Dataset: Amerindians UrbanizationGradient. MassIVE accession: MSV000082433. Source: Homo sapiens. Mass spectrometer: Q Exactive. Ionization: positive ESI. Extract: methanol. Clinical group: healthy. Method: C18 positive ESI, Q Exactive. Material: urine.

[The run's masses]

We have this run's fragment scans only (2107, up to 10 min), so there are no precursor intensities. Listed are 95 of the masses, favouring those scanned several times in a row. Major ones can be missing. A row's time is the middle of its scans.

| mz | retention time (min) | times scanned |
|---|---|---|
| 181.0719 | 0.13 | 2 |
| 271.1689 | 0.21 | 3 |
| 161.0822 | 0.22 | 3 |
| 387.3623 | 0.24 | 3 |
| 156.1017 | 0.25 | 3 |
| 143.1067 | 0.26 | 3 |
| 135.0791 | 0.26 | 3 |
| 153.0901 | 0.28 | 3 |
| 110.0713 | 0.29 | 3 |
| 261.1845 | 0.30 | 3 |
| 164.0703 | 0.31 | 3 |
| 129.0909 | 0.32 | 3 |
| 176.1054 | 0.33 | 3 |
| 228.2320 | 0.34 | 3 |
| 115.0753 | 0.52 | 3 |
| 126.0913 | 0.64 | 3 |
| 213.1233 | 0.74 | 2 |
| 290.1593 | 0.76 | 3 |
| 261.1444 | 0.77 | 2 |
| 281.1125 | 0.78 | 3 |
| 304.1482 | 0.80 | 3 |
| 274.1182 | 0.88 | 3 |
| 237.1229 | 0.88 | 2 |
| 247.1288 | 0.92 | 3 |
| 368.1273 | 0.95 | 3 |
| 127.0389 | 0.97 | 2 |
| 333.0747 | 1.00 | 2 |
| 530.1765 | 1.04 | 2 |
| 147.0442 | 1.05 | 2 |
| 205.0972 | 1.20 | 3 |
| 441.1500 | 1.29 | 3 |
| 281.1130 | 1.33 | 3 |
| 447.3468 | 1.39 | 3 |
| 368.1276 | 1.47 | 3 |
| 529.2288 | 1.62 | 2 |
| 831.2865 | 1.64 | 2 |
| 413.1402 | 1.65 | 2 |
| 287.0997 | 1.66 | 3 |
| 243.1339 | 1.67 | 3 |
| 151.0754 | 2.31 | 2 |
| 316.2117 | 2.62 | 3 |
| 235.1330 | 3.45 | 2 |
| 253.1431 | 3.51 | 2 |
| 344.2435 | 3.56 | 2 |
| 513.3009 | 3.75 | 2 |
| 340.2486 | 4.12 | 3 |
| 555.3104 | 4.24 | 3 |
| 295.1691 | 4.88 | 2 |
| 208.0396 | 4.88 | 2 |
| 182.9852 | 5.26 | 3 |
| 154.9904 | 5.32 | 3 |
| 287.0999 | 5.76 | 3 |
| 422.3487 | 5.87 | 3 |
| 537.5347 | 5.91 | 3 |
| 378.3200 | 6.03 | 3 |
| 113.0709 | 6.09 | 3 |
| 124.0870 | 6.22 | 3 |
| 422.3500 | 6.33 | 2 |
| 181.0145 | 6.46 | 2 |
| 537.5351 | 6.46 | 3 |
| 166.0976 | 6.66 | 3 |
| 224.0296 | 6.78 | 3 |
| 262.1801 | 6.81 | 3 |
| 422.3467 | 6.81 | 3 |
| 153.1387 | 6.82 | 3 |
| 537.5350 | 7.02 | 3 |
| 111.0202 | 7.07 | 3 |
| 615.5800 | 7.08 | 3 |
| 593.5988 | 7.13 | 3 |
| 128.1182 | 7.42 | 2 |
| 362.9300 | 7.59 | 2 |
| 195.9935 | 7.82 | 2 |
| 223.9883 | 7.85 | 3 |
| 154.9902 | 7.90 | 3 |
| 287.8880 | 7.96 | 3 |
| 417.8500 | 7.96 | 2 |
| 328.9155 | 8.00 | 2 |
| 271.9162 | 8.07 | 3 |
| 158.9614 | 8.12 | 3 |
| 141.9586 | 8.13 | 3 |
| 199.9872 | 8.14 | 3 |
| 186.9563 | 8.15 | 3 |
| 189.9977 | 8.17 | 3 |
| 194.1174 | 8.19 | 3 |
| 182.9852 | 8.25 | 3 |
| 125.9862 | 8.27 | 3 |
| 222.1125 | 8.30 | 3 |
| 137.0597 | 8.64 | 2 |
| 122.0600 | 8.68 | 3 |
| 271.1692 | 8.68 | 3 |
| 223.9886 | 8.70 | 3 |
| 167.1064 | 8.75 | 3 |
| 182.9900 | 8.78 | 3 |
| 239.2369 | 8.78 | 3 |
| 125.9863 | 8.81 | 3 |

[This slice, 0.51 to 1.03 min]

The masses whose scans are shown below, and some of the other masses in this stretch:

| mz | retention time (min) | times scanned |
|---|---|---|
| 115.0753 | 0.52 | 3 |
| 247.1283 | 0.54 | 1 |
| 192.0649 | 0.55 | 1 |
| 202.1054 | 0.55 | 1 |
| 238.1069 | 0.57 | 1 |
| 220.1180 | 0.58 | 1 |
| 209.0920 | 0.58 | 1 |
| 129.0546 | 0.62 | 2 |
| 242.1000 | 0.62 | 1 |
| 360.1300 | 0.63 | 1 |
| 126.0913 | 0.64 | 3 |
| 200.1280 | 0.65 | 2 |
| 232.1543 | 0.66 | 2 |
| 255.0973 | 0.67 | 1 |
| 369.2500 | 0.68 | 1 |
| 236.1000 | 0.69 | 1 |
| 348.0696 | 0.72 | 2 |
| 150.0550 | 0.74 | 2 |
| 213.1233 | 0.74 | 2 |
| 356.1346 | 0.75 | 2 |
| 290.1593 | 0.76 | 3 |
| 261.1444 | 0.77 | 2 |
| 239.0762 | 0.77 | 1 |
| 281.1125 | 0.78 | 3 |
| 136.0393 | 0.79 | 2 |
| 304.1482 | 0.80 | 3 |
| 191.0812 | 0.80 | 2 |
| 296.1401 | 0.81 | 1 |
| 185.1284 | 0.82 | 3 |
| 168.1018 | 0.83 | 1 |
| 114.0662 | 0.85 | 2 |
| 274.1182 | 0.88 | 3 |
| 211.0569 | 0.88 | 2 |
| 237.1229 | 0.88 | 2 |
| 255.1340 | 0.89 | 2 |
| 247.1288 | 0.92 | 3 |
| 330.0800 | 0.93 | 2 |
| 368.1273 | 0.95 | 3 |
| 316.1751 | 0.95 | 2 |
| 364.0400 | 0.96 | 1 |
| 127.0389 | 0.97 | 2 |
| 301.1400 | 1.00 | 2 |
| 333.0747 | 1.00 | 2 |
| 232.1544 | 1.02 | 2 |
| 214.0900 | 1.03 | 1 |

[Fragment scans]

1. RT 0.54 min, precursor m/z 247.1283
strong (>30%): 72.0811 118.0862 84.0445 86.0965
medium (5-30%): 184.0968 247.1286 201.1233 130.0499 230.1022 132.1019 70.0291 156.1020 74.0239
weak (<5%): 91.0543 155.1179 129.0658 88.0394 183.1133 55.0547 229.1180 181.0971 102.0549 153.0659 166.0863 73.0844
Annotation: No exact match. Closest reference: gamma-Glutamylleucine, CC(C)CC(N=C(O)CCC(N)C(=O)O)C(=O)O ([M+H]+ 261.1445), shifted by -14.0157 (-CH2). 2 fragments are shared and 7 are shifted. So [M+H]+ of C10H18N2O5. Reads as one CH2 fewer (demethylated form or lower homolog). The formula is firmer than the structure.
Assigned peaks:
- m/z 70.0291 C3H4NO+
- m/z 72.0811 C4H10N+
- m/z 84.0445 C4H6NO+
- m/z 86.0965 C5H12N+
- m/z 88.0394 C3H6NO2+
- m/z 102.0549 C4H8NO2+
- m/z 118.0862 C5H12NO2+
- m/z 130.0499 C5H8NO3+
- m/z 132.1019 C6H14NO2+
- m/z 156.1020 C8H14NO2+ loss of C2H5NO3
- m/z 184.0968 C9H14NO3+ loss of CH5NO2
- m/z 229.1180 C10H17N2O4+ loss of H2O
- m/z 230.1022 C10H16NO5+ loss of NH3
- m/z 247.1286 precursor

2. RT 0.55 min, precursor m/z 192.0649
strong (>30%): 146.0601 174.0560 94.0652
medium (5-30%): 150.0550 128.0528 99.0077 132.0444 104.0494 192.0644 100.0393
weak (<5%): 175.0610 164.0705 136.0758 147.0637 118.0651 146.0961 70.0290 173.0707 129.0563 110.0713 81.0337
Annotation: The ion is C10H10NO3+.
Assigned peaks:
- m/z 94.0652 C6H8N+ loss of C4H2O3
- m/z 99.0077 C4H3O3+ loss of C6H7N
- m/z 100.0393 C4H6NO2+ loss of C6H4O
- m/z 104.0494 C7H6N+ loss of C3H4O3
- m/z 132.0444 C8H6NO+ loss of C2H4O2
- m/z 146.0601 C9H8NO+ loss of CH2O2
- m/z 150.0550 C8H8NO2+ loss of C2H2O
- m/z 174.0560 C10H8NO2+ loss of H2O
- m/z 192.0644 precursor

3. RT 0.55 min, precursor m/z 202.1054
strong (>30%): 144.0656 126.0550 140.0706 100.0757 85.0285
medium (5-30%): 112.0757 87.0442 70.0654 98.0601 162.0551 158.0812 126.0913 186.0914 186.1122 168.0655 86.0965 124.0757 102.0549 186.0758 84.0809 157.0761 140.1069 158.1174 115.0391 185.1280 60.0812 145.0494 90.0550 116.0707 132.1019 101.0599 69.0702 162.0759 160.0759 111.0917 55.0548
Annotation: By mass alone: 144.0656 C6H10NO3+, 111.0917 C6H11N2+, 102.0549 C4H8NO2+, 90.0550 C3H8NO2+, 86.0965 C5H12N+, 60.0812 C3H10N+.

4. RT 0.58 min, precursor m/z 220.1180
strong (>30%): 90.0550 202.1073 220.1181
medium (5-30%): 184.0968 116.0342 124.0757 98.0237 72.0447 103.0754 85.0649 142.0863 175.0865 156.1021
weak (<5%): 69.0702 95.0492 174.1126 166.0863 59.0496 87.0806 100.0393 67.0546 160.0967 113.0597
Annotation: [M+H]+, C9H17NO5, CC(C)(CO)C(O)C(=O)NCCC(=O)O, pantothenic acid [level 2].
Assigned peaks:
- m/z 59.0496 C3H7O+
- m/z 67.0546 C5H7+
- m/z 69.0702 C5H9+
- m/z 72.0447 C3H6NO+
- m/z 85.0649 C5H9O+
- m/z 87.0806 C5H11O+
- m/z 90.0550 C3H8NO2+
- m/z 95.0492 C6H7O+
- m/z 98.0237 C4H4NO2+
- m/z 100.0393 C4H6NO2+
- m/z 103.0754 C5H11O2+ (piece *C(O)C(C)(C)CO)
- m/z 113.0597 C6H9O2+
- m/z 116.0342 C4H6NO3+ (piece *C(=O)NCCC(=O)O)
- m/z 124.0757 C7H10NO+
- m/z 142.0863 C7H12NO2+ loss of C2H6O3
- m/z 156.1021 C8H14NO2+ loss of CH2O2 + H2O
- m/z 160.0967 C7H14NO3+ (piece *CNC(=O)C(O)C(C)(C)CO)
- m/z 166.0863 C9H12NO2+ loss of 3 H2O
- m/z 174.1126 C8H16NO3+ loss of CH2O2
- m/z 184.0968 C9H14NO3+ loss of 2 H2O
- m/z 202.1073 C9H16NO4+ loss of H2O
- m/z 220.1181 precursor

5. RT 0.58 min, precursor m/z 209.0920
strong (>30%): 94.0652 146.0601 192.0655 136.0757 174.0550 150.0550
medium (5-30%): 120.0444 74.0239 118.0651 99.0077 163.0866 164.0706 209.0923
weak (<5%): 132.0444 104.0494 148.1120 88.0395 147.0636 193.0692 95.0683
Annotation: Level 2: Kynurenine | C10H12N2O3 | [M+H]+ | Nc1ccccc1C(=O)CC(N)C(=O)O.
Assigned peaks:
- m/z 74.0239 C2H4NO2+
- m/z 88.0395 C3H6NO2+
- m/z 94.0652 C6H8N+ (piece *c1ccccc1N)
- m/z 99.0077 C4H3O3+
- m/z 104.0494 C7H6N+
- m/z 118.0651 C8H8N+ loss of C2H5NO3
- m/z 120.0444 C7H6NO+ (piece *C(=O)c1ccccc1N)
- m/z 132.0444 C8H6NO+ loss of C2H7NO2
- m/z 136.0757 C8H10NO+ (piece *CC(=O)c1ccccc1N)
- m/z 146.0601 C9H8NO+ loss of CH5NO2
- m/z 150.0550 C8H8NO2+ loss of C2H5NO
- m/z 163.0866 C9H11N2O+ loss of CH2O2
- m/z 164.0706 C9H10NO2+ loss of CH3NO
- m/z 174.0550 C10H8NO2+ loss of H2O + NH3
- m/z 192.0655 C10H10NO3+ loss of NH3
- m/z 209.0923 precursor

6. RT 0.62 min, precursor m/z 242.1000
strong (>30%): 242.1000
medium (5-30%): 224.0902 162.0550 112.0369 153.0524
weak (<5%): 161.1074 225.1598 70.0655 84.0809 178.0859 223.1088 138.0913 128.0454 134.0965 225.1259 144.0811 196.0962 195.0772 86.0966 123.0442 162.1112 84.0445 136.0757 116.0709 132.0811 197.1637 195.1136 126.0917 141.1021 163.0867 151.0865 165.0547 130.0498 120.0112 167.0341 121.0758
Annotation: Comes out with scan 4, and together they fit one molecule, C9H17NO5, as [M+H]+ there and [M+Na]+ here. So this ion is probably C9H17NNaO5+.
Assigned peaks:
- m/z 70.0655 C4H8N+
- m/z 84.0445 C4H6NO+
- m/z 84.0809 C5H10N+
- m/z 86.0966 C5H12N+
- m/z 112.0369 C3H7NNaO2+
- m/z 116.0709 C5H10NO2+
- m/z 123.0442 C7H7O2+
- m/z 126.0917 C7H12NO+
- m/z 130.0498 C5H8NO3+
- m/z 132.0811 C9H10N+
- m/z 136.0757 C8H10NO+
- m/z 138.0913 C8H12NO+
- m/z 153.0524 C6H10NaO3+ loss of C3H7NO2
- m/z 165.0547 C9H9O3+
- m/z 224.0902 C9H15NNaO4+ loss of H2O
- m/z 242.1000 precursor
Chance of each structure for C9H17NO5 [M+Na]+:
- pantothenic acid, CC(C)(CO)C(O)C(=O)NCCC(=O)O 0.23
- other 0.77

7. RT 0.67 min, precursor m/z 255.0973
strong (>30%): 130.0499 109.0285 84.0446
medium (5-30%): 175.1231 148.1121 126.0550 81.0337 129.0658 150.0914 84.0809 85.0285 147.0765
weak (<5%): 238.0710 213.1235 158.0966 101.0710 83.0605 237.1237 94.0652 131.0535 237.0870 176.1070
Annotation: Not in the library, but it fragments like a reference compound (CC=CC=CC(=O)NC(CCC(N)=O)C(=O)O) offset by +13.9793 = +O -H2. (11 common, 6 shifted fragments) Ion C11H15N2O5+, neutral C11H14N2O5. The link is tentative.
Assigned peaks:
- m/z 81.0337 C5H5O+
- m/z 83.0605 C4H7N2+
- m/z 84.0446 C4H6NO+
- m/z 85.0285 C4H5O2+
- m/z 101.0710 C4H9N2O+
- m/z 109.0285 C6H5O2+
- m/z 126.0550 C6H8NO2+
- m/z 129.0658 C5H9N2O2+
- m/z 130.0499 C5H8NO3+
- m/z 147.0765 C5H11N2O3+
- m/z 238.0710 C11H12NO5+ loss of NH3

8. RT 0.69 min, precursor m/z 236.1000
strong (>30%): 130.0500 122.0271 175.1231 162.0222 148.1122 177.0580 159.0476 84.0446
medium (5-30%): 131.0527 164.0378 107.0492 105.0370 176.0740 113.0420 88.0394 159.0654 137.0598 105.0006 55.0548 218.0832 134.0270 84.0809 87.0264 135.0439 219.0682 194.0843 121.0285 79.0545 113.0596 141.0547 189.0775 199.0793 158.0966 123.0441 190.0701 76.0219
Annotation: By mass alone: 130.0500 C5H8NO3+, 88.0394 C3H6NO2+, 84.0809 C5H10N+, 84.0446 C4H6NO+, 79.0545 C6H7+, 55.0548 C4H7+. Often a marker: 84.0446 (glutamate or glutamine fragment); isomers are possible.

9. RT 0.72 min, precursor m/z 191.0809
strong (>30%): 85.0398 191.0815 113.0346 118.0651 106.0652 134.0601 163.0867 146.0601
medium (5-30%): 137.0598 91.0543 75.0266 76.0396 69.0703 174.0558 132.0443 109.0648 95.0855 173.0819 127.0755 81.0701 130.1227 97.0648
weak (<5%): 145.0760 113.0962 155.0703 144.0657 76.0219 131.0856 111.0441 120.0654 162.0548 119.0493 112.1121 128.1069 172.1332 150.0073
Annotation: The ion is C10H11N2O2+.
Assigned peaks:
- m/z 76.0396 C2H6NO2+
- m/z 81.0701 C6H9+
- m/z 85.0398 C3H5N2O+
- m/z 91.0543 C7H7+
- m/z 95.0855 C7H11+ loss of C3N2O2
- m/z 97.0648 C6H9O+ loss of C4H2N2O
- m/z 106.0652 C7H8N+ loss of C3H3NO2
- m/z 109.0648 C7H9O+ loss of C3H2N2O
- m/z 113.0346 C4H5N2O2+ loss of C6H6
- m/z 118.0651 C8H8N+ loss of C2H3NO2
- m/z 132.0443 C8H6NO+ loss of C2H5NO
- m/z 134.0601 C8H8NO+ loss of C2H3NO
- m/z 137.0598 C8H9O2+ loss of C2H2N2
- m/z 145.0760 C9H9N2+ loss of CH2O2
- m/z 146.0601 C9H8NO+ loss of CH3NO
- m/z 163.0867 C9H11N2O+ loss of CO
- m/z 174.0558 C10H8NO2+ loss of NH3
- m/z 191.0815 precursor

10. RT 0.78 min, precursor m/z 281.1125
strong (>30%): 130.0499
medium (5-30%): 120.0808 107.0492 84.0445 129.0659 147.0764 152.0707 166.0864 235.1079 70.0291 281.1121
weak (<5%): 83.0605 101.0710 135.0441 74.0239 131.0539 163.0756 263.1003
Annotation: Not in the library, but it fragments like FA 9:4 amide of glutamine offset by +1.9793 = +O -CH2. 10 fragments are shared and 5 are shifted. Ion C13H17N2O5+, neutral C13H16N2O5. The scaffold is a hypothesis.
Assigned peaks:
- m/z 83.0605 C4H7N2+
- m/z 84.0445 C4H6NO+
- m/z 101.0710 C4H9N2O+
- m/z 107.0492 C7H7O+
- m/z 120.0808 C8H10N+
- m/z 129.0659 C5H9N2O2+
- m/z 130.0499 C5H8NO3+
- m/z 135.0441 C8H7O2+
- m/z 147.0764 C5H11N2O3+
- m/z 152.0707 C8H10NO2+
- m/z 235.1079 C12H15N2O3+ loss of CH2O2
- m/z 281.1121 precursor

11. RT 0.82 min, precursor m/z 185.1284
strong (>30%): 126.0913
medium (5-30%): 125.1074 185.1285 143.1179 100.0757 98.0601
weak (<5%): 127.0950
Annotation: The ion is C9H17N2O2+.
Assigned peaks:
- m/z 98.0601 C5H8NO+ loss of C4H9NO
- m/z 100.0757 C5H10NO+ loss of C4H7NO
- m/z 125.1074 C7H13N2+ loss of C2H4O2
- m/z 126.0913 C7H12NO+ loss of C2H5NO
- m/z 143.1179 C7H15N2O+ loss of C2H2O
- m/z 185.1285 precursor

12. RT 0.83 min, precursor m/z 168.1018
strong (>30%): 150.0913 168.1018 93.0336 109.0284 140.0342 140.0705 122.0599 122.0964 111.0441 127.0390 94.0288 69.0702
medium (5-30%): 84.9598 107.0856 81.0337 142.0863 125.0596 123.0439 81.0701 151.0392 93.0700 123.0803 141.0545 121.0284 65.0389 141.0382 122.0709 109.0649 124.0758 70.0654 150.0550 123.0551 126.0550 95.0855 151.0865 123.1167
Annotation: The ion is C9H14NO2+.
Assigned peaks:
- m/z 65.0389 C5H5+
- m/z 69.0702 C5H9+ loss of C4H5NO2
- m/z 70.0654 C4H8N+ loss of C5H6O2
- m/z 81.0337 C5H5O+ loss of C4H9NO
- m/z 81.0701 C6H9+ loss of C3H5NO2
- m/z 93.0336 C6H5O+ loss of C3H9NO
- m/z 93.0700 C7H9+ loss of C2H5NO2
- m/z 94.0288 C5H4NO+ loss of C4H10O
- m/z 95.0855 C7H11+ loss of C2H3NO2
- m/z 107.0856 C8H11+ loss of CH3NO2
- m/z 109.0284 C6H5O2+ loss of C3H9N
- m/z 109.0649 C7H9O+ loss of C2H5NO
- m/z 111.0441 C6H7O2+ loss of C3H7N
- m/z 122.0599 C7H8NO+ loss of C2H6O
- m/z 122.0964 C8H12N+ loss of CH2O2
- m/z 123.0439 C7H7O2+ loss of C2H7N
- m/z 123.0803 C8H11O+ loss of CH3NO
- m/z 124.0758 C7H10NO+ loss of C2H4O
- m/z 125.0596 C7H9O2+ loss of C2H5N
- m/z 126.0550 C6H8NO2+ loss of C3H6
- m/z 140.0705 C7H10NO2+ loss of C2H4
- m/z 142.0863 C7H12NO2+ loss of C2H2
- m/z 150.0913 C9H12NO+ loss of H2O
- m/z 168.1018 precursor

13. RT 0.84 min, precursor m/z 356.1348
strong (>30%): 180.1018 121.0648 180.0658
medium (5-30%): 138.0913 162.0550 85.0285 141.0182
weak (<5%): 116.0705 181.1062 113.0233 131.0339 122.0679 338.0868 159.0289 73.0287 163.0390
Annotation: Likely formula C16H21NO8 ([M+H]+, ion C16H22NO8+). Likely class: Organooxygen compounds.
Assigned peaks:
- m/z 85.0285 C4H5O2+
- m/z 113.0233 C5H5O3+
- m/z 116.0705 C5H10NO2+
- m/z 121.0648 C8H9O+
- m/z 138.0913 C8H12NO+
- m/z 141.0182 C6H5O4+
- m/z 162.0550 C9H8NO2+
- m/z 180.0658 C9H10NO3+
- m/z 180.1018 C10H14NO2+
Chance of each structure for C16H21NO8 [M+H]+:
- CC(=O)NCCc1ccc(OC2OC(C(=O)O)C(O)C(O)C2O)cc1 (in silico) 0.21
- other 0.79

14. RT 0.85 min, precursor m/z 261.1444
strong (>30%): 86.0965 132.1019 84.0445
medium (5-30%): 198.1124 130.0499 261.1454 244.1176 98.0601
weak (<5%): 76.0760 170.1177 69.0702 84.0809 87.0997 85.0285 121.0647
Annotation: gamma-Glutamylleucine, C11H20N2O5, [M+H]+, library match (level 2). SMILES CC(C)CC(N=C(O)CCC(N)C(=O)O)C(=O)O Stereochemistry is not determined. Belongs to Organic acids and derivatives / Carboxylic acids and derivatives.
Assigned peaks:
- m/z 84.0445 C4H6NO+
- m/z 86.0965 C5H12N+
- m/z 130.0499 C5H8NO3+
- m/z 132.1019 C6H14NO2+
- m/z 170.1177 C9H16NO2+ loss of C2H5NO3
- m/z 198.1124 C10H16NO3+ loss of CH5NO2
- m/z 244.1176 C11H18NO5+ loss of NH3
- m/z 261.1454 precursor

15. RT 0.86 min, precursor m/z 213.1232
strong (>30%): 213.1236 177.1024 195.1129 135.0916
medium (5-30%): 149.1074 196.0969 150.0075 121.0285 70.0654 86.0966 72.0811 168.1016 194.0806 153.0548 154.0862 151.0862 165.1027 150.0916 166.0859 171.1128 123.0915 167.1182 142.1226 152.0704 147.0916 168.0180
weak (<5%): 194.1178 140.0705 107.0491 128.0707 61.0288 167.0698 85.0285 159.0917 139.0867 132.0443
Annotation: Likely formula C10H16N2O3 ([M+H]+, ion C10H17N2O3+). This scan alone may not settle the call.
Assigned peaks:
- m/z 61.0288 C2H5O2+
- m/z 70.0654 C4H8N+
- m/z 72.0811 C4H10N+
- m/z 85.0285 C4H5O2+
- m/z 86.0966 C5H12N+
- m/z 107.0491 C7H7O+
- m/z 121.0285 C7H5O2+
- m/z 123.0915 C7H11N2+ loss of C3H6O3
- m/z 128.0707 C6H10NO2+ loss of C4H7NO
- m/z 132.0443 C8H6NO+
- m/z 135.0916 C8H11N2+ loss of C2H6O3
- m/z 139.0867 C7H11N2O+ loss of C3H6O2
- m/z 140.0705 C7H10NO2+ loss of C3H7NO
- m/z 142.1226 C8H16NO+ loss of C2HNO2
- m/z 147.0916 C9H11N2+
- m/z 149.1074 C9H13N2+ loss of CH2O2 + H2O
- m/z 150.0916 C9H12NO+ loss of CH5NO2
- m/z 151.0862 C8H11N2O+ loss of C2H6O2
- m/z 152.0704 C8H10NO2+ loss of C2H7NO
- m/z 153.0548 C8H9O3+ loss of C2H8N2
- m/z 154.0862 C8H12NO2+ loss of C2H5NO
- m/z 159.0917 C10H11N2+ loss of 3 H2O
- m/z 165.1027 C9H13N2O+ loss of CH4O2
- m/z 166.0859 C9H12NO2+ loss of CH5NO
- m/z 167.0698 C9H11O3+ loss of CH6N2
- m/z 167.1182 C9H15N2O+ loss of CH2O2
- m/z 168.1016 C9H14NO2+ loss of CH3NO
- m/z 171.1128 C8H15N2O2+ loss of C2H2O
- m/z 177.1024 C10H13N2O+ loss of 2 H2O
- m/z 195.1129 C10H15N2O2+ loss of H2O
- m/z 196.0969 C10H14NO3+ loss of NH3
- m/z 213.1236 precursor

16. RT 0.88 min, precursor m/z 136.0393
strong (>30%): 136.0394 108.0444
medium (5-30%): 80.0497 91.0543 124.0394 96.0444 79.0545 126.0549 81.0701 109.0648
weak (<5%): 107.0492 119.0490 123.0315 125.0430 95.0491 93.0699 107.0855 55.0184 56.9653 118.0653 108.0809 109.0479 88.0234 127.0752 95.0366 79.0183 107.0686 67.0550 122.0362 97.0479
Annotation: Tentatively 5-Aminosalicylic acid, Nc1ccc(O)c(C(=O)O)c1 (C7H7NO3, [M+H-H2O]+). Likely class: Benzene and substituted derivatives.
Assigned peaks:
- m/z 55.0184 C3H3O+ loss of C4H3NO
- m/z 80.0497 C5H6N+ loss of C2O2
- m/z 108.0444 C6H6NO+ loss of CO
- m/z 136.0394 precursor
Chance of each structure for C7H7NO3 [M+H-H2O]+:
- 5-Aminosalicylic acid, Nc1ccc(O)c(C(=O)O)c1 0.62
- 3-Hydroxyanthranilic acid, Nc1c(O)cccc1C(=O)O 0.06
- 3-aminosalicylic acid, Nc1cccc(C(=O)O)c1O 0.04
- other 0.28

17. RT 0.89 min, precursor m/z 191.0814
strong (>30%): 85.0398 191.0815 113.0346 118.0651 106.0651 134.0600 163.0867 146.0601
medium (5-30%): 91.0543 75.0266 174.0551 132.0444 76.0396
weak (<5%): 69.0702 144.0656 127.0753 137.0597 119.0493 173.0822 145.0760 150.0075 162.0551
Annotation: The ion is C10H11N2O2+.
Assigned peaks:
- m/z 76.0396 C2H6NO2+
- m/z 85.0398 C3H5N2O+
- m/z 91.0543 C7H7+
- m/z 106.0651 C7H8N+ loss of C3H3NO2
- m/z 113.0346 C4H5N2O2+ loss of C6H6
- m/z 118.0651 C8H8N+ loss of C2H3NO2
- m/z 132.0444 C8H6NO+ loss of C2H5NO
- m/z 134.0600 C8H8NO+ loss of C2H3NO
- m/z 146.0601 C9H8NO+ loss of CH3NO
- m/z 163.0867 C9H11N2O+ loss of CO
- m/z 174.0551 C10H8NO2+ loss of NH3
- m/z 191.0815 precursor

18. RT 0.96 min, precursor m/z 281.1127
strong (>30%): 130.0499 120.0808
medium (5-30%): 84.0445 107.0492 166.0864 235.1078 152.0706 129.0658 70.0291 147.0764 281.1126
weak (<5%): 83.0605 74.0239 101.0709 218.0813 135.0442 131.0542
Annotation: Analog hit: FA 9:4 amide of glutamine | [M+H]+ | delta +1.9793 | +O -CH2. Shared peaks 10, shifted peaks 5. Ion C13H17N2O5+, neutral C13H16N2O5. The scaffold is a hypothesis.
Assigned peaks:
- m/z 83.0605 C4H7N2+
- m/z 84.0445 C4H6NO+
- m/z 101.0709 C4H9N2O+
- m/z 107.0492 C7H7O+
- m/z 120.0808 C8H10N+
- m/z 129.0658 C5H9N2O2+
- m/z 130.0499 C5H8NO3+
- m/z 135.0442 C8H7O2+
- m/z 147.0764 C5H11N2O3+
- m/z 152.0706 C8H10NO2+
- m/z 235.1078 C12H15N2O3+ loss of CH2O2
- m/z 281.1126 precursor

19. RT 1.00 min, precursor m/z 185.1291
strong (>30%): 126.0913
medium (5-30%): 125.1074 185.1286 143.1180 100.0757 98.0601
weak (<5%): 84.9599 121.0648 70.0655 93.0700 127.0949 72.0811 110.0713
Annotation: Likely N-[3-(2-oxopyrrolidin-1-yl)propyl]acetamide, CC(=O)NCCCN1CCCC1=O (C9H16N2O2, [M+H]+). Likely class: Pyrrolidines.
Assigned peaks:
- m/z 98.0601 C5H8NO+ loss of C4H9NO
- m/z 100.0757 C5H10NO+ loss of C4H7NO
- m/z 125.1074 C7H13N2+ loss of C2H4O2
- m/z 126.0913 C7H12NO+ (piece *CCCN1CCCC1=O)
- m/z 143.1180 C7H15N2O+ loss of C2H2O
- m/z 185.1286 precursor
Chance of each structure for C9H16N2O2 [M+H]+:
- N-[3-(2-oxopyrrolidin-1-yl)propyl]acetamide, CC(=O)NCCCN1CCCC1=O 0.75
- other 0.25

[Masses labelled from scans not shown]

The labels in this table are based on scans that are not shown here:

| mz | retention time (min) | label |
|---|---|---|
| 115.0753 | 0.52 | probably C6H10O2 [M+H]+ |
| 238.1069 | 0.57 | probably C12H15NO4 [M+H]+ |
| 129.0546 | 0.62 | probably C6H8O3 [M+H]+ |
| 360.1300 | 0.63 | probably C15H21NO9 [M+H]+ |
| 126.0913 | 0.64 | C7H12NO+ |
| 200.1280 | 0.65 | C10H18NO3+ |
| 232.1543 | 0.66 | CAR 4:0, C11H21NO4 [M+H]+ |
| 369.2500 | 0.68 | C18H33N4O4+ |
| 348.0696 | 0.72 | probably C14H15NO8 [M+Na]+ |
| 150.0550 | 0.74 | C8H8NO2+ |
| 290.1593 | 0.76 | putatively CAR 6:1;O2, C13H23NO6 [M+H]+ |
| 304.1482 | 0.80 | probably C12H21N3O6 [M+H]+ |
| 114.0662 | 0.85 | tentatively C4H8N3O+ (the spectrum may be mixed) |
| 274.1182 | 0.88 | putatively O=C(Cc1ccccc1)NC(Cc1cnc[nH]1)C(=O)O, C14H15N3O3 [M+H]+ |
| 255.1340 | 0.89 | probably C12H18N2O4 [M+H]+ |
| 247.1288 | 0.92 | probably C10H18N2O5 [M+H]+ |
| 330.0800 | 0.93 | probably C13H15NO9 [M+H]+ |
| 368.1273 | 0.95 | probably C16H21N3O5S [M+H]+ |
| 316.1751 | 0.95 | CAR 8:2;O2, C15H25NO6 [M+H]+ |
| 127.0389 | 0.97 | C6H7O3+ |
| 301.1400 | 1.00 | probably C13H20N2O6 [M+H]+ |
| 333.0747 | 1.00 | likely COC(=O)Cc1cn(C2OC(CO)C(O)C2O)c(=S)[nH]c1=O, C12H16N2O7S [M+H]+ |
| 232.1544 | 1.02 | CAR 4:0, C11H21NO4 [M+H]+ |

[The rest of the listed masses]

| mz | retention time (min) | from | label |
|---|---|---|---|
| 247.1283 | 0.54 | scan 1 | probably C10H18N2O5 [M+H]+ |
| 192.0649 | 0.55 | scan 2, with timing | probably [M+H-NH3]+ of the molecule that gives 209.0920 (putatively Kynurenine) |
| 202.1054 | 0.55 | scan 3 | unknown |
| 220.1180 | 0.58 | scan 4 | putatively pantothenic acid, C9H17NO5 [M+H]+ |
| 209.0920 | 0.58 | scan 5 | putatively Kynurenine, C10H12N2O3 [M+H]+ |
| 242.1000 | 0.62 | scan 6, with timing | probably [M+Na]+ of the molecule that gives 220.1180 (putatively pantothenic acid) |
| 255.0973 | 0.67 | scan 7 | C11H15N2O5+ |
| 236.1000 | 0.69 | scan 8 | unknown |
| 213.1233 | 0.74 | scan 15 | probably C10H16N2O3 [M+H]+ |
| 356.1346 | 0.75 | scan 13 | probably C16H21NO8 [M+H]+ |
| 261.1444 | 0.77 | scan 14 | putatively gamma-Glutamylleucine or an isomer, C11H20N2O5 [M+H]+ |
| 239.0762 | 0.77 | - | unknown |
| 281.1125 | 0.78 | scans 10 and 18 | probably C13H16N2O5 [M+H]+ |
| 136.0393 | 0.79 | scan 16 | tentatively 5-Aminosalicylic acid, C7H7NO3 [M+H-H2O]+ |
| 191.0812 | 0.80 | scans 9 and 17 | C10H11N2O2+ |
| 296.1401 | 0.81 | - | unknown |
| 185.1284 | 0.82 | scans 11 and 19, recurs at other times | likely N-[3-(2-oxopyrrolidin-1-yl)propyl]acetamide, C9H16N2O2 [M+H]+ (perhaps background, or a peak's tail) |
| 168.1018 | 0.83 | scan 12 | C9H14NO2+ |
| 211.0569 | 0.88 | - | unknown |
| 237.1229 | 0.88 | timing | probably [M+H-H2O]+ of the molecule that gives 255.1340 (C12H18N2O4) |
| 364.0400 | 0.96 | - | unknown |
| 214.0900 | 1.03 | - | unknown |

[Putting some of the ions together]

- At 0.58 min, 2 masses probably come from one molecule, putatively pantothenic acid (C9H17NO5): 220.1180 [M+H]+ and 242.1000 [M+Na]+.
- At 0.58 min, 2 masses probably come from one molecule, putatively Kynurenine (C10H12N2O3): 209.0920 [M+H]+ and 192.0649 [M+H-NH3]+.
- At 0.89 min, 2 masses probably come from one molecule, C12H18N2O4: 255.1340 [M+H]+ and 237.1229 [M+H-H2O]+.